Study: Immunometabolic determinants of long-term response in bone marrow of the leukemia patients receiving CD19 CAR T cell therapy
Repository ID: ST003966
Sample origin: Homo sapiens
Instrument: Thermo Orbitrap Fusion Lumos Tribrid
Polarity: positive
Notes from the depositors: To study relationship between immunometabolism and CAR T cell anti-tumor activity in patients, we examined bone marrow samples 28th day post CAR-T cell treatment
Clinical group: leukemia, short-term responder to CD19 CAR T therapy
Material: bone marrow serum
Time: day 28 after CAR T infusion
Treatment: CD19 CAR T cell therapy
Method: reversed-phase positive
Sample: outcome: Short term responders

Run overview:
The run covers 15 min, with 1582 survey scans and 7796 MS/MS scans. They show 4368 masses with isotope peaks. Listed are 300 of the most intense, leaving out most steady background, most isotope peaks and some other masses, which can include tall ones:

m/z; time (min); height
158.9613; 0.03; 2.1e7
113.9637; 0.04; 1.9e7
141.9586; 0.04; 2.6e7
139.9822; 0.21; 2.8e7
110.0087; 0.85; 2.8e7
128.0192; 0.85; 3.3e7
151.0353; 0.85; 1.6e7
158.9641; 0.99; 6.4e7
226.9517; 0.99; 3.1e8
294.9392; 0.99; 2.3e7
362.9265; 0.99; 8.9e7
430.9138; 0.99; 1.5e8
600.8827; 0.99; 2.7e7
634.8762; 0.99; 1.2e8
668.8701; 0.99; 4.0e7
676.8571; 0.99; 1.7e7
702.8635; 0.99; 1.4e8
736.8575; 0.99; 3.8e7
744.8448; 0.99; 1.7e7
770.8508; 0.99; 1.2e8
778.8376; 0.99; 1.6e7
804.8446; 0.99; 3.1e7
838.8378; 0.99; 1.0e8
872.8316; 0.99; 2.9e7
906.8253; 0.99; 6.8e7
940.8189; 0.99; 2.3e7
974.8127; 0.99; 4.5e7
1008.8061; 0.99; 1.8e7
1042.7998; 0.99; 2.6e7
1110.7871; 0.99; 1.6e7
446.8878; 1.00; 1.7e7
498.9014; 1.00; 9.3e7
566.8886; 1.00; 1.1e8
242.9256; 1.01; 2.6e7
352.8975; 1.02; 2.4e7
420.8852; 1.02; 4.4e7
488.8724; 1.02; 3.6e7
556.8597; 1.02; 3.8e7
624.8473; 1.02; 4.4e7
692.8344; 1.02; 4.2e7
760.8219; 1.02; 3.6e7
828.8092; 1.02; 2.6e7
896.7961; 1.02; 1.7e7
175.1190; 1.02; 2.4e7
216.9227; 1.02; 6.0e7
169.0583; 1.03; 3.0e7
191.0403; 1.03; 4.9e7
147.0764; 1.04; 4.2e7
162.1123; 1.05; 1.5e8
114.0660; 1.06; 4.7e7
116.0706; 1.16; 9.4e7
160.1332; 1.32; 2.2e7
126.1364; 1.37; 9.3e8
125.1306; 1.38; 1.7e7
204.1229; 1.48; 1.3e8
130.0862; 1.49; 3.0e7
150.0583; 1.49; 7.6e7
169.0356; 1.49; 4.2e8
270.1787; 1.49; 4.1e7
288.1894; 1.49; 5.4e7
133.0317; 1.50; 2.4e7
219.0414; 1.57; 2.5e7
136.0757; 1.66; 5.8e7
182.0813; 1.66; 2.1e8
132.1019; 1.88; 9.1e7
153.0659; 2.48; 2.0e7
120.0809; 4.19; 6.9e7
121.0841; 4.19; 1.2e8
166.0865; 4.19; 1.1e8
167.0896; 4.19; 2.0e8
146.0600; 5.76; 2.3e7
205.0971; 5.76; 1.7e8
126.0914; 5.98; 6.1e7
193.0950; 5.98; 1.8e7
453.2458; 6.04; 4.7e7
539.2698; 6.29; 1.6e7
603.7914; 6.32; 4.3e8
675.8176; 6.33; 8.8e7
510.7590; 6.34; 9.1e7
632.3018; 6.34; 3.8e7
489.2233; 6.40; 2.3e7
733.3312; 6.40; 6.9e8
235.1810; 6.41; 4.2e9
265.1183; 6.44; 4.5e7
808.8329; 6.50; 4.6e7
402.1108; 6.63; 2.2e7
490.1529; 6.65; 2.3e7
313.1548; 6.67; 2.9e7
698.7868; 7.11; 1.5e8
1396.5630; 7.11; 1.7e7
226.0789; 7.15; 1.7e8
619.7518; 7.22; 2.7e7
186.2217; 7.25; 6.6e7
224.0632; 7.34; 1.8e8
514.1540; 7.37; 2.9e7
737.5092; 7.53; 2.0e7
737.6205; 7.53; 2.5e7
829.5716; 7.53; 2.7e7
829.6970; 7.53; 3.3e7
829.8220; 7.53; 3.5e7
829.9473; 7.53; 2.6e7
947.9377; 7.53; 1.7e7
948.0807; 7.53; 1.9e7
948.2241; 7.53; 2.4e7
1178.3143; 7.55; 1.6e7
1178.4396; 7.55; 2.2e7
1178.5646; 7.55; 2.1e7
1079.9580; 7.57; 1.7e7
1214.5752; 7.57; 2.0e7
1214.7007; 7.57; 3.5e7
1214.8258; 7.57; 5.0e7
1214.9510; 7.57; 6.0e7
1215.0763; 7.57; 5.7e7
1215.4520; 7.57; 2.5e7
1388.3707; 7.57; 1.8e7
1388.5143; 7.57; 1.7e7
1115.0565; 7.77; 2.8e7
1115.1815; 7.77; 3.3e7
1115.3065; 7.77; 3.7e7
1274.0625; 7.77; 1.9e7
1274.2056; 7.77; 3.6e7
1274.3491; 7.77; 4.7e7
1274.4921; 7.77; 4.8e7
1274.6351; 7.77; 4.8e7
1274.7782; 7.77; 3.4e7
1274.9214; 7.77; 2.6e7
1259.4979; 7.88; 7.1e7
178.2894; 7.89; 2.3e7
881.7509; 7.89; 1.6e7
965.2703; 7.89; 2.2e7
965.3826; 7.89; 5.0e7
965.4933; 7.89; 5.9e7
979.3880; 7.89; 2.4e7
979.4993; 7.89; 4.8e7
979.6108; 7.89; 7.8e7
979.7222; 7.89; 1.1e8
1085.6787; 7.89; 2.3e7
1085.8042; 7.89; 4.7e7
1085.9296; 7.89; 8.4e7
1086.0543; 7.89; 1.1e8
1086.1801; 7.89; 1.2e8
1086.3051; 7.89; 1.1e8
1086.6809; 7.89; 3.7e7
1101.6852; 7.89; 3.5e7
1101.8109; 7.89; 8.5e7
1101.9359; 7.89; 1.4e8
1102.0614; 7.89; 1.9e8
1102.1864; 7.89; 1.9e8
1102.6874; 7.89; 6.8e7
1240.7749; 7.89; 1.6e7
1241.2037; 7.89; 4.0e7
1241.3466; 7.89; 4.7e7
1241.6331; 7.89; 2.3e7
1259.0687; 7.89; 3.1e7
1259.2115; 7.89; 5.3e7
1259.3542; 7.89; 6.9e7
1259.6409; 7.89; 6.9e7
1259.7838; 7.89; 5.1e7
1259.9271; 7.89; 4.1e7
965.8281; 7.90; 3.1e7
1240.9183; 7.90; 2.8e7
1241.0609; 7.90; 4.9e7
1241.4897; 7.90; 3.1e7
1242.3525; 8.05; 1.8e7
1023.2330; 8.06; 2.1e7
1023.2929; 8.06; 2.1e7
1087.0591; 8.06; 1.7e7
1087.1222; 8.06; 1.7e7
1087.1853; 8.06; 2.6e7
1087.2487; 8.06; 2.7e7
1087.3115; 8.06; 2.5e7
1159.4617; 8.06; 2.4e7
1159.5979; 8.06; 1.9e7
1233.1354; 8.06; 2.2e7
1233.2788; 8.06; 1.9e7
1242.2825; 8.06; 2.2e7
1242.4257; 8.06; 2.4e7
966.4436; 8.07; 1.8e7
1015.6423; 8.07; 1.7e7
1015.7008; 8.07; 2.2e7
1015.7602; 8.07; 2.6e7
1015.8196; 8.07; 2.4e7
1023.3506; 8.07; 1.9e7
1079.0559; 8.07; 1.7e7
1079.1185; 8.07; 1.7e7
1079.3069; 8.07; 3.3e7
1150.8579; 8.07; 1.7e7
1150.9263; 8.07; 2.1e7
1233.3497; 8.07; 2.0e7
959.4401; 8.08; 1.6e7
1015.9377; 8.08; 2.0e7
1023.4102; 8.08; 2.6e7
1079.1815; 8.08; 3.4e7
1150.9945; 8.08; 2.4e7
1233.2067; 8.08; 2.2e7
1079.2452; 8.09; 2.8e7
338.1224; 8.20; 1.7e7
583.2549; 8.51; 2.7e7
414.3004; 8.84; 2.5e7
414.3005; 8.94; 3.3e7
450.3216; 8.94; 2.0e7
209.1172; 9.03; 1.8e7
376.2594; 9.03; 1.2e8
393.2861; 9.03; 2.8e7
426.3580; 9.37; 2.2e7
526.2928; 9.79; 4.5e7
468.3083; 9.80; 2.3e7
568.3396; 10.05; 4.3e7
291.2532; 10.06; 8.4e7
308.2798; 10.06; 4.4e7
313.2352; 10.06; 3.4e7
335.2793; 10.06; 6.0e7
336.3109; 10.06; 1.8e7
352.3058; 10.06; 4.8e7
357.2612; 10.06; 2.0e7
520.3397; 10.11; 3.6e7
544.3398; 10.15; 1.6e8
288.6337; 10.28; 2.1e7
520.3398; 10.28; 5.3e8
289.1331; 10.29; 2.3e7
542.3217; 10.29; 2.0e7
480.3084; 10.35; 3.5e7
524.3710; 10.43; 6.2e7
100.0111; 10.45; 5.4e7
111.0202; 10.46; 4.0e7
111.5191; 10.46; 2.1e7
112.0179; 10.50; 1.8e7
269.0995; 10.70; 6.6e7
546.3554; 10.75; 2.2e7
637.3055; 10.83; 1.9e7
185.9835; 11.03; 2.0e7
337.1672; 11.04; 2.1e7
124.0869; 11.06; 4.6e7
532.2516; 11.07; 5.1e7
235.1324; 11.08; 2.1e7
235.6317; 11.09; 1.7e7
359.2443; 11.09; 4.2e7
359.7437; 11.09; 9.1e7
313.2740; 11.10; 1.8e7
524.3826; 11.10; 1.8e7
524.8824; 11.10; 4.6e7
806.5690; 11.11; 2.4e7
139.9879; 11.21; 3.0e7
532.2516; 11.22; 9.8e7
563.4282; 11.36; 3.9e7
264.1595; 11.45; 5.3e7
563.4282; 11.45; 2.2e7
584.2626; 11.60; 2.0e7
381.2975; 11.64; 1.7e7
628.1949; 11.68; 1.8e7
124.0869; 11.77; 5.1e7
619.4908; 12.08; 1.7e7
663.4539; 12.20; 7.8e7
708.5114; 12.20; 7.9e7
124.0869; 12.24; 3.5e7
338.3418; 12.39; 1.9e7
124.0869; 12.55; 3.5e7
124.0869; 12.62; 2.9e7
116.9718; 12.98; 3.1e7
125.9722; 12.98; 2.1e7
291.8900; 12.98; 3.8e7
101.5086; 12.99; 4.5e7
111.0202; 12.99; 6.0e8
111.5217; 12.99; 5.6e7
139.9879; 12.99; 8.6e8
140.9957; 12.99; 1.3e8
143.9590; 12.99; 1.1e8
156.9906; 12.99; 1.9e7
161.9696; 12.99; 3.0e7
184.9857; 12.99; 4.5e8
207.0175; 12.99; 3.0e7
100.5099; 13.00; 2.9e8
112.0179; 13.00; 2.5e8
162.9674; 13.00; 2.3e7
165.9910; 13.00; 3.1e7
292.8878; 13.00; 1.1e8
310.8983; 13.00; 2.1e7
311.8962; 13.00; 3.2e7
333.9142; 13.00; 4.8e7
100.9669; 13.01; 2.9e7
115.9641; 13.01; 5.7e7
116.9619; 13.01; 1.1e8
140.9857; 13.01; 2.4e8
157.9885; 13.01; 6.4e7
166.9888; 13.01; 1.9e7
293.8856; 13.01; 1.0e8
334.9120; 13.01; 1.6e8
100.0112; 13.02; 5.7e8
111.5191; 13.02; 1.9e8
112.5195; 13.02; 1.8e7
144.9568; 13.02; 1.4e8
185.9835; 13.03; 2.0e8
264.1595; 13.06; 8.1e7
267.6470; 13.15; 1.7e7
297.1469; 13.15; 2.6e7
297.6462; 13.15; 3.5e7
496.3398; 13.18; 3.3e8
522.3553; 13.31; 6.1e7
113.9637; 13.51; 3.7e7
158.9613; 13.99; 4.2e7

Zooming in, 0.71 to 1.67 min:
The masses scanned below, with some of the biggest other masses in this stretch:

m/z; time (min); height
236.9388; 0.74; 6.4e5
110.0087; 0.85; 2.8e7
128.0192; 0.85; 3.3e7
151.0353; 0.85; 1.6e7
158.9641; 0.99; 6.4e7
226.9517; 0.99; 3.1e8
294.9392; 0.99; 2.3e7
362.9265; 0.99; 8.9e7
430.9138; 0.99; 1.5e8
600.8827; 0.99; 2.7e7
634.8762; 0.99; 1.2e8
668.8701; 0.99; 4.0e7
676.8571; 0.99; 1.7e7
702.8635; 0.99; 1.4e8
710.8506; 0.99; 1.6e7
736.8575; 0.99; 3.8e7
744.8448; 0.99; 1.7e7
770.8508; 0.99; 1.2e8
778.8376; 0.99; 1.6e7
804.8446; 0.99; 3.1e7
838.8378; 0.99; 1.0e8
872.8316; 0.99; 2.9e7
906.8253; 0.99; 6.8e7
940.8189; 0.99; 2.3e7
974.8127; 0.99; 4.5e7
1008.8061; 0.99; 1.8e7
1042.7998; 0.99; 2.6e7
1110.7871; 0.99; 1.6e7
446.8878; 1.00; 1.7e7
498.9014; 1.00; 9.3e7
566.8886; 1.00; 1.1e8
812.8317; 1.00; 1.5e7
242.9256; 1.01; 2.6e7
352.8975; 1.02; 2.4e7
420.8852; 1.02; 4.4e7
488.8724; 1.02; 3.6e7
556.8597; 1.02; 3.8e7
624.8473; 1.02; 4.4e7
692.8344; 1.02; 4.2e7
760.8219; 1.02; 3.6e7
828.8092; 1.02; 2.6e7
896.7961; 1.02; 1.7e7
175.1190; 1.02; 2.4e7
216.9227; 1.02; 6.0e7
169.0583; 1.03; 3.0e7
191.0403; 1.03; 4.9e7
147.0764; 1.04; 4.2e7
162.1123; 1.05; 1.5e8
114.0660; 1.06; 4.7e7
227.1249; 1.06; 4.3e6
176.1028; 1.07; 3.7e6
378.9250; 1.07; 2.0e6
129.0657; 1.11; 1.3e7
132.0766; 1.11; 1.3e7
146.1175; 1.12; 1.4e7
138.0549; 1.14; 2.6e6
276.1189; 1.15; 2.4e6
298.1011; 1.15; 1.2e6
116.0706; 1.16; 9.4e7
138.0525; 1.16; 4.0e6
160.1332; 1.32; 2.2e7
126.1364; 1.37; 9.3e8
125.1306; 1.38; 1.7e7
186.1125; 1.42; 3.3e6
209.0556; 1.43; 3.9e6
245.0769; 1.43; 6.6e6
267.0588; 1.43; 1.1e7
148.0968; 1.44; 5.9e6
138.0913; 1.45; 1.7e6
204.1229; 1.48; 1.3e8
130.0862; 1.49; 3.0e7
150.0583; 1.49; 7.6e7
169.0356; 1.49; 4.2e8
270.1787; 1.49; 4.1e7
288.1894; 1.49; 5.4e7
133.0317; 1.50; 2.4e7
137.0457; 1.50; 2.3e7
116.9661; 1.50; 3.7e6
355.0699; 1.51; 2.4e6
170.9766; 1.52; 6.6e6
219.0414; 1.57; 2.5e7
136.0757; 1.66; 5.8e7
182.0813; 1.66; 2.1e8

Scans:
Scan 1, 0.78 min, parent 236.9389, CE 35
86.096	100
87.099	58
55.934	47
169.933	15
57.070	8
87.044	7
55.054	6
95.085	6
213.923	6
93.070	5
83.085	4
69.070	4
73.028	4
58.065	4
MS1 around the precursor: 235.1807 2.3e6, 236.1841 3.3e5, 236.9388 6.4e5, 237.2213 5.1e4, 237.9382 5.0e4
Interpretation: Reads as inorganic or metal-containing ion. Estimated probability 0.80.

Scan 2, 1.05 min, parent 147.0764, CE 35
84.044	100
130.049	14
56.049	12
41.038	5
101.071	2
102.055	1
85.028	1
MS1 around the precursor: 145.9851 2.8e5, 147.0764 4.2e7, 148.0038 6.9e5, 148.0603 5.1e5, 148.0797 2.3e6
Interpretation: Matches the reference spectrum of Glutamine. Formula C5H10N2O3, ion [M+H]+, structure N=C(O)CCC(N)C(=O)O. No standard was run, so an isomer is possible.

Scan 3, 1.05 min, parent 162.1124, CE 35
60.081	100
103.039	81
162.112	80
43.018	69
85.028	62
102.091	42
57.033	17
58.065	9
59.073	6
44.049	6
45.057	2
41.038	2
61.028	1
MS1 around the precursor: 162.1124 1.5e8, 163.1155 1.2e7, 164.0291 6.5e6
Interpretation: Assigned product ions: 103.039 C4H7O3+, 60.081 C3H10N+, 43.018 C2H3O+. Composition C7H16NO3+; not identified further. Estimated probability 1.00. Likely class: Organonitrogen compounds.

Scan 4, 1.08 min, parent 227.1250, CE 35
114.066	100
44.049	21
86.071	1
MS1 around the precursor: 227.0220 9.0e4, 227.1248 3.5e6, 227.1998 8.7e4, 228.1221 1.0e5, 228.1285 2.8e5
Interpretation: Fragments: 114.066 C4H8N3O+, 44.049 C2H6N+. Composition C8H15N6O2+; not identified further. Estimated probability 0.96.

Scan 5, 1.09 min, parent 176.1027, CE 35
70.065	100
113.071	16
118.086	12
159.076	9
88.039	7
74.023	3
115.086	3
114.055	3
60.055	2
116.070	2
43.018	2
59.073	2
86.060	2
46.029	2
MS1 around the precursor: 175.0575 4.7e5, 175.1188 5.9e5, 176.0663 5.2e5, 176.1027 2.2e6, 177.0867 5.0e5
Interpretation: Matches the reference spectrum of Citrulline. Formula C6H13N3O3, ion [M+H]+, structure NC(=O)NCCCC(N)C(=O)O.

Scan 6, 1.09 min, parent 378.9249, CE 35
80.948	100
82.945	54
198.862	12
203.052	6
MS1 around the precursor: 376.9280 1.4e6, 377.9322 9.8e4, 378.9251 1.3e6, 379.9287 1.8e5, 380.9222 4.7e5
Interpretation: Reads as inorganic or metal-containing ion. Estimated probability 0.80.

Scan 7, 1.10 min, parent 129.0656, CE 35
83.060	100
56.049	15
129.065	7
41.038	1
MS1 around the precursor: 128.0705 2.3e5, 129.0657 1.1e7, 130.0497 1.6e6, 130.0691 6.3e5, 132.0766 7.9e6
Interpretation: Peaks explained: 83.060 C4H7N2+, 56.049 C3H6N+. Composition C5H9N2O2+; not identified further. Estimated probability 0.94.

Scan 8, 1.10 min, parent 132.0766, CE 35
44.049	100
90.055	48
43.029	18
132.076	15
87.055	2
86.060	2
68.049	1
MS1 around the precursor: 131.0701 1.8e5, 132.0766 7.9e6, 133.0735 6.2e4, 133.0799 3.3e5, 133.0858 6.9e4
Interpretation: Fragment formulas: 90.055 C3H8NO2+, 87.055 C3H7N2O+, 44.049 C2H6N+. C4H9N3O2, seen as [M+H]+. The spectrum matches Creatine, CN(CC(=O)O)C(=N)N (MSI level 2).

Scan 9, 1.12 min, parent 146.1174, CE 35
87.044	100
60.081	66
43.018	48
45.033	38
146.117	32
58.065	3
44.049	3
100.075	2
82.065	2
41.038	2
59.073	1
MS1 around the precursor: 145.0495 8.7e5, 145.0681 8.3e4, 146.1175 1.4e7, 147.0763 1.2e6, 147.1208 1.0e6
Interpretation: Fragments: 87.044 C4H7O2+, 60.081 C3H10N+, 45.033 C2H5O+, 43.018 C2H3O+. Ion C7H16NO2+, likely [M]+ of C7H16NO2; structure open. Estimated probability 0.90.
Possible structures for C7H16NO2 [M]+ (probability): 0.31 Deoxycarnitine, C[N+](C)(C)CCCC(=O)O | 0.10 Acetylcholine, CC(=O)OCC[N+](C)(C)C | 0.59 none of these

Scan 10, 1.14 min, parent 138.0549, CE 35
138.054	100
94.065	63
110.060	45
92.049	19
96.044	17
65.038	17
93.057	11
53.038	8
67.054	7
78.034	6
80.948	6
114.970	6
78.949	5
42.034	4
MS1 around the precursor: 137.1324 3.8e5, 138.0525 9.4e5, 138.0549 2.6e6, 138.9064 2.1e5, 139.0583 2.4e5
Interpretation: Composition C7H8NO2+; not identified further. Estimated probability 1.00.

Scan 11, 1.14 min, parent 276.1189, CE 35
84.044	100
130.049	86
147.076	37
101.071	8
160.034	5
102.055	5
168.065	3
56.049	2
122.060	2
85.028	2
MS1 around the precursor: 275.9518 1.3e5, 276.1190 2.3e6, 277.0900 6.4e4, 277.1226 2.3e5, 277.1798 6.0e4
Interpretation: Peaks explained: 147.076 C5H11N2O3+, 130.049 C5H8NO3+, 84.044 C4H6NO+. Composition C10H18N3O6+; not identified further. Estimated probability 1.00.

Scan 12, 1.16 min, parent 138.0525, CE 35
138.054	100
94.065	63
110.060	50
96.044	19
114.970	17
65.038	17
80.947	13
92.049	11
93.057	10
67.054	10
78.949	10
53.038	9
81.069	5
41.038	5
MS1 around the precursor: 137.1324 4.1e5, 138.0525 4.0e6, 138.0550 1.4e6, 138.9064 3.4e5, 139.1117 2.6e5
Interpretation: Assigned product ions: 110.060 C6H8NO+, 96.044 C5H6NO+, 94.065 C6H8N+, 65.038 C5H5+. Composition C7H8NO2+; not identified further. Estimated probability 0.92.

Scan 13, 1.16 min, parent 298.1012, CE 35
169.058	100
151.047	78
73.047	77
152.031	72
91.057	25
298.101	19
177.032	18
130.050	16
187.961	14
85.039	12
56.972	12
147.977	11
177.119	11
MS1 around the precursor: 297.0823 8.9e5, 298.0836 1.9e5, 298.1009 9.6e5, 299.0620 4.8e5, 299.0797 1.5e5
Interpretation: [M+Na]+ of C10H17N3O6; a weak lead is gamma-Glutamylglutamine, NC(=O)CCC(NC(=O)CCC(N)C(=O)O)C(=O)O or something close to it. Estimated probability 0.62.
Possible structures for C10H17N3O6 [M+Na]+ (probability): 0.39 gamma-Glutamylglutamine, NC(=O)CCC(NC(=O)CCC(N)C(=O)O)C(=O)O | 0.61 none of these

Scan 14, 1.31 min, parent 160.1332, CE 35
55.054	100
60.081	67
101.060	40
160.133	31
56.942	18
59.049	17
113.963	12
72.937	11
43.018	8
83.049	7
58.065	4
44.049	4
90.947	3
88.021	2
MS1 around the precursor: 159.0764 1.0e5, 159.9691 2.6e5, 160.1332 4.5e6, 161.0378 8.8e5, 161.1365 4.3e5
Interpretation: Composition C8H18NO2+; not identified further. Estimated probability 1.00.

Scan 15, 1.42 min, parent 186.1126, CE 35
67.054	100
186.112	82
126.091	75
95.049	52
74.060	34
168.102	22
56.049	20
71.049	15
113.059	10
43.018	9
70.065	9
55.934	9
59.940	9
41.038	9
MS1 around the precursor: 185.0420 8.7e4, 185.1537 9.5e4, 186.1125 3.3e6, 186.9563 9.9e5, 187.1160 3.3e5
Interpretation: Composition C9H16NO3+; not identified further. Estimated probability 1.00.

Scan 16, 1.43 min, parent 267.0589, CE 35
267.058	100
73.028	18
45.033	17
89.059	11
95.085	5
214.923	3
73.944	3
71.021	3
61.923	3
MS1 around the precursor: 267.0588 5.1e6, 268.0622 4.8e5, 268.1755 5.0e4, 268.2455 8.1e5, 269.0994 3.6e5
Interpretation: [M+Na]+ of C9H12N2O6, probably Pseudouridine, O=c1[nH]cc(C2OC(CO)C(O)C2O)c(=O)[nH]1. This ion alone may not settle the call. Estimated probability 0.81.

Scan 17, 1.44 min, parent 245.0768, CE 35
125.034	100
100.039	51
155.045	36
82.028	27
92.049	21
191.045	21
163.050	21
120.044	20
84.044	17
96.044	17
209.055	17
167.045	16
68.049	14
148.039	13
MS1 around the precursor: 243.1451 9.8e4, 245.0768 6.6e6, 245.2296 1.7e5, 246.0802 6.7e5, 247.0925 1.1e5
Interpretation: Elutes with scan 16, and the two masses fit one molecule, C9H12N2O6, as [M+Na]+ there and [M+H]+ here. Level 3: C9H12N2O6 | [M+H]+ | Pseudouridine or isomer | c1(=O)[nH]cc(C2OC(CO)C(O)C2O)c(=O)[nH]1

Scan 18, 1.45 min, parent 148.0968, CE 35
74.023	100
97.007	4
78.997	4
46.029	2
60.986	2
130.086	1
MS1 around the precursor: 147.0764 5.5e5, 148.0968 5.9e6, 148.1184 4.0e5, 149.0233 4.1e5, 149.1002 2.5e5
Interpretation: Composition C6H14NO3+; not identified further. Estimated probability 1.00.

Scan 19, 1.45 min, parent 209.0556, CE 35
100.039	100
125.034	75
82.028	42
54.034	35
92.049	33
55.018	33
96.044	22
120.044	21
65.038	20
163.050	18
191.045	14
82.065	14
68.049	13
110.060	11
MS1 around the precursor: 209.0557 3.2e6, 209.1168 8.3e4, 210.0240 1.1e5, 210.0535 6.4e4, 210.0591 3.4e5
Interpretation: Peaks explained: 125.034 C5H5N2O2+, 100.039 C4H6NO2+. Composition C9H9N2O4+; not identified further. Estimated probability 0.97.

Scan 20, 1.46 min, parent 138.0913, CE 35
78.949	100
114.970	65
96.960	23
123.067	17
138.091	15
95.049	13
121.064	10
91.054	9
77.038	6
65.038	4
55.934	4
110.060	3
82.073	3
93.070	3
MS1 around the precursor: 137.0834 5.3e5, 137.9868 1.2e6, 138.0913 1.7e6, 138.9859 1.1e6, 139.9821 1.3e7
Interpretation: Ion C8H12NO+, likely [M+H]+ of C8H11NO; structure open. Some main peaks are unassigned, so the spectrum may be mixed.

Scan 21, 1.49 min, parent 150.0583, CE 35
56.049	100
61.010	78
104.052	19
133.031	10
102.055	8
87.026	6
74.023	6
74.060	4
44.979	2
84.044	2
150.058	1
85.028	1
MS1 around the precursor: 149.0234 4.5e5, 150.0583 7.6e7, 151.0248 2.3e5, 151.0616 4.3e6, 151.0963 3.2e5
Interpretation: Assigned product ions: 61.010 C2H5S+, 56.049 C3H6N+. [M+H]+ of Methionine (C5H11NO2S); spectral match. CSCCC(N)C(=O)O

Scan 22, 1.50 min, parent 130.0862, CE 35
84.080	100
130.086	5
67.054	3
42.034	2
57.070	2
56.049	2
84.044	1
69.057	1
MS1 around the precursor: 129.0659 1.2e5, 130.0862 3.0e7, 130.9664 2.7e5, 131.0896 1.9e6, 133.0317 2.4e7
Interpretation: Composition C6H12NO2+; not identified further. Possibly formed in the source. Estimated probability 1.00.

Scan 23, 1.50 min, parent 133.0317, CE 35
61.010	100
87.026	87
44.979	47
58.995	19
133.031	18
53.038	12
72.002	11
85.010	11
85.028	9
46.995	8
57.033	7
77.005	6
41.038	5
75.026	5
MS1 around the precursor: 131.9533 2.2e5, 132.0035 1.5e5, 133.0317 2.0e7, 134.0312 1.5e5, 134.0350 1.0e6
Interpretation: Comes out with scan 21, and the two masses fit one molecule, C5H11NO2S, as [M+H]+ there and [M+H-NH3]+ here. So this ion is probably C5H9O2S+.
Possible structures for C5H8O2S [M+H]+ (probability): 0.12 3-methylsulfanyloxolan-2-one, CSC1CCOC1=O | 0.88 none of these

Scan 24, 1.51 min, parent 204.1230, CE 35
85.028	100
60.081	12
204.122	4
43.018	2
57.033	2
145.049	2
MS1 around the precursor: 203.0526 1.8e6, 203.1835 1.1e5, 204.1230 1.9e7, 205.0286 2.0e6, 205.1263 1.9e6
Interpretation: Fragments: 85.028 C4H5O2+, 60.081 C3H10N+. Composition C9H18NO4+; not identified further. Estimated probability 1.00.

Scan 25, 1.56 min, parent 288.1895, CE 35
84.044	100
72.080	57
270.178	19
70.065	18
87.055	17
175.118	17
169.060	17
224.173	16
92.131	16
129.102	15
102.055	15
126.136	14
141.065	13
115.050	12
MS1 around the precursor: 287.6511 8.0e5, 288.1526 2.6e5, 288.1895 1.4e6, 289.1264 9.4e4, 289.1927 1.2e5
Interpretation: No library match. No confident formula. Mass differences fit H2O to 270.178, CH2O2 + H2O to 224.173, C6H10O5 to 126.136.

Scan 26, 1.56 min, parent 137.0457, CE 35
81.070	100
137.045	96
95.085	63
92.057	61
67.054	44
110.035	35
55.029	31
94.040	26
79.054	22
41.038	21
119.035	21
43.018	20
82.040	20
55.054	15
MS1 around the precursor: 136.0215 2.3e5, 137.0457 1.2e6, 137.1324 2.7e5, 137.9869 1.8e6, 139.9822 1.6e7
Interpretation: Fragments: 110.035 C4H4N3O+, 55.029 C2H3N2+. Ion C5H5N4O+, likely [M+H]+ of C5H4N4O; structure open. Some main peaks are unassigned, so the spectrum may be mixed.

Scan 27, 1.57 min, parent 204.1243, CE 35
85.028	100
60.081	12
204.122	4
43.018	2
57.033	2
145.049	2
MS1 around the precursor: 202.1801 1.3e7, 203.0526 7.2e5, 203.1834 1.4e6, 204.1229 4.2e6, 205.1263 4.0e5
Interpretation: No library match. No confident formula.

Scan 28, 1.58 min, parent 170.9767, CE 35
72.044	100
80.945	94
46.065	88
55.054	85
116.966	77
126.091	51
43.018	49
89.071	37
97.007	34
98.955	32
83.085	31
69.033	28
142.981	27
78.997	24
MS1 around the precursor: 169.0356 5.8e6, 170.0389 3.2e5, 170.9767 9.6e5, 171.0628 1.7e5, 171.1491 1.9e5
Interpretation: Reads as inorganic or metal-containing ion. This scan alone may not settle the call. Estimated probability 0.78.

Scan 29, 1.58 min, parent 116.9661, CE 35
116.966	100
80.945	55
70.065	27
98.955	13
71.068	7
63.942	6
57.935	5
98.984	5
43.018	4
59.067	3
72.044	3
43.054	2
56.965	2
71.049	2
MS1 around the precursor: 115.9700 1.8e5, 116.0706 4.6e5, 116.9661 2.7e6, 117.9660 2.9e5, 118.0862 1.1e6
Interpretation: Reads as inorganic or metal-containing ion. Estimated probability 0.80.

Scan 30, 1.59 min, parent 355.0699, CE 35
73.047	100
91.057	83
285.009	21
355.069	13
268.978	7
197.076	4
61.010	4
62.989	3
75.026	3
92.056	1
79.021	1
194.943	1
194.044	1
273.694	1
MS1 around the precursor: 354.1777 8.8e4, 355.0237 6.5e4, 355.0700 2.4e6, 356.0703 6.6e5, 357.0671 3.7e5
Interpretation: Reads as siloxane background ion. Estimated probability 0.95.

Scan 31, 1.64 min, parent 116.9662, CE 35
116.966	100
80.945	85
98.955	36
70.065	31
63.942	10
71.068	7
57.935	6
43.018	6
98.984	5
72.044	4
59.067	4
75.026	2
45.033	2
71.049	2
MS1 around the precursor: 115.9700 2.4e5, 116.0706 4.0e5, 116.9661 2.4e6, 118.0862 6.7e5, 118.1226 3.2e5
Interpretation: Reads as inorganic or metal-containing ion. Estimated probability 0.80.

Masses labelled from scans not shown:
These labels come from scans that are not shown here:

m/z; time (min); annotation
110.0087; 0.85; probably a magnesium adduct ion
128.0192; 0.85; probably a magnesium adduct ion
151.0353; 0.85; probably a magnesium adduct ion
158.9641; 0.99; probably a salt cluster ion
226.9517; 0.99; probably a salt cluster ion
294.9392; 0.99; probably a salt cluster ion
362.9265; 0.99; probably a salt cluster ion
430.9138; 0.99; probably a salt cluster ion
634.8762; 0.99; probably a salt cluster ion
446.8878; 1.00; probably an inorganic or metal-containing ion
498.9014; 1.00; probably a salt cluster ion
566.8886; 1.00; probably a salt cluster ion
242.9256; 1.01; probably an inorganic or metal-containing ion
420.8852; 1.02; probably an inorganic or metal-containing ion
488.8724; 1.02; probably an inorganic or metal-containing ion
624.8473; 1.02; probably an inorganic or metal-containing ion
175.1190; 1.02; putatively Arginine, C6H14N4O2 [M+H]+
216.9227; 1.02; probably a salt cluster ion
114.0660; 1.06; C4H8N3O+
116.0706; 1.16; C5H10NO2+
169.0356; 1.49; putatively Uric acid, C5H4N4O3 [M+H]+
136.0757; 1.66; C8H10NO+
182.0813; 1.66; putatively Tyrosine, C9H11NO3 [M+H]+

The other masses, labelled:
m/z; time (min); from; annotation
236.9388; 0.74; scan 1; probably an inorganic or metal-containing ion
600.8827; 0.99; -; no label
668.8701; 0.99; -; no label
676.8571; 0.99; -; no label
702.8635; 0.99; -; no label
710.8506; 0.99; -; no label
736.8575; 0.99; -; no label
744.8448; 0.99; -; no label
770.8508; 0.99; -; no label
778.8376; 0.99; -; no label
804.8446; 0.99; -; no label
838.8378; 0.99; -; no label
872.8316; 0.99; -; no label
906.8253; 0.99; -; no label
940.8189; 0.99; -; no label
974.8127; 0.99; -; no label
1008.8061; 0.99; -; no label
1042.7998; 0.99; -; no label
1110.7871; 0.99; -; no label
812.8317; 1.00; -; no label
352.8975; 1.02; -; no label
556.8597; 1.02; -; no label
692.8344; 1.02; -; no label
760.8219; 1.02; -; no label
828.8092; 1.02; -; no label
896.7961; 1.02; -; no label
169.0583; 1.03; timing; probably [M+Na]+ of the molecule that gives 147.0764 (putatively Glutamine)
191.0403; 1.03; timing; probably [M+2Na-H]+ of the molecule that gives 147.0764 (putatively Glutamine)
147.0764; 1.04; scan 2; putatively Glutamine, C5H10N2O3 [M+H]+
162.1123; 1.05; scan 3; C7H16NO3+
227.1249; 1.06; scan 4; C8H15N6O2+
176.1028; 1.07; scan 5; putatively Citrulline, C6H13N3O3 [M+H]+
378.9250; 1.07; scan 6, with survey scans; probably an isotope peak of 376.9280
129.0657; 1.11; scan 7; C5H9N2O2+
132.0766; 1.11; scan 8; putatively Creatine, C4H9N3O2 [M+H]+
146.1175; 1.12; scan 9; probably C7H16NO2 [M]+
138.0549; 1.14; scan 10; C7H8NO2+
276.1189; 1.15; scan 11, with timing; probably [M+H]+ of the molecule that gives 298.1011 (tentatively gamma-Glutamylglutamine or an isomer)
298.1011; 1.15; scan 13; tentatively gamma-Glutamylglutamine or an isomer, C10H17N3O6 [M+Na]+
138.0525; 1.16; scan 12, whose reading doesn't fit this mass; no label
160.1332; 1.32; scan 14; C8H18NO2+
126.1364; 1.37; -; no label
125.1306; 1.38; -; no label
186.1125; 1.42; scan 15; C9H16NO3+
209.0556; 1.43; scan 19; C9H9N2O4+
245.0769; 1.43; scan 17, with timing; probably [M+H]+ of the molecule that gives 267.0588 (likely Pseudouridine)
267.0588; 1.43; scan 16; likely Pseudouridine, C9H12N2O6 [M+Na]+
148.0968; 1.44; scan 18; C6H14NO3+
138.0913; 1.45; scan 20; probably C8H11NO [M+H]+ (the spectrum may be mixed)
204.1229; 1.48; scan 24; C9H18NO4+
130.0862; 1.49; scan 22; C6H12NO2+
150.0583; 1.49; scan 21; putatively Methionine, C5H11NO2S [M+H]+
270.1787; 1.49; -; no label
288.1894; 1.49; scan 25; no label
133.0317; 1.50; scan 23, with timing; probably [M+H-NH3]+ of the molecule that gives 150.0583 (putatively Methionine)
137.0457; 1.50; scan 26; probably C5H4N4O [M+H]+ (the spectrum may be mixed)
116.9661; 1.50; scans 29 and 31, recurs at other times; probably an inorganic or metal-containing ion (perhaps background, or a peak's tail)
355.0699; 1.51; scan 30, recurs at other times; probably a siloxane background ion (perhaps background, or a peak's tail)
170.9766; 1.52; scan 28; probably an inorganic or metal-containing ion
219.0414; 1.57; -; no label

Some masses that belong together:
- At 1.04 min, 3 masses probably come from one molecule, putatively Glutamine (C5H10N2O3): 147.0764 [M+H]+, 169.0583 [M+Na]+ and 191.0403 [M+2Na-H]+.
- At 1.15 min, 2 masses probably come from one molecule, tentatively gamma-Glutamylglutamine or an isomer (C10H17N3O6): 298.1011 [M+Na]+ and 276.1189 [M+H]+.
- At 1.43 min, 2 masses probably come from one molecule, likely Pseudouridine (C9H12N2O6): 267.0588 [M+Na]+ and 245.0769 [M+H]+.
- At 1.49 min, 2 masses probably come from one molecule, putatively Methionine (C5H11NO2S): 150.0583 [M+H]+ and 133.0317 [M+H-NH3]+.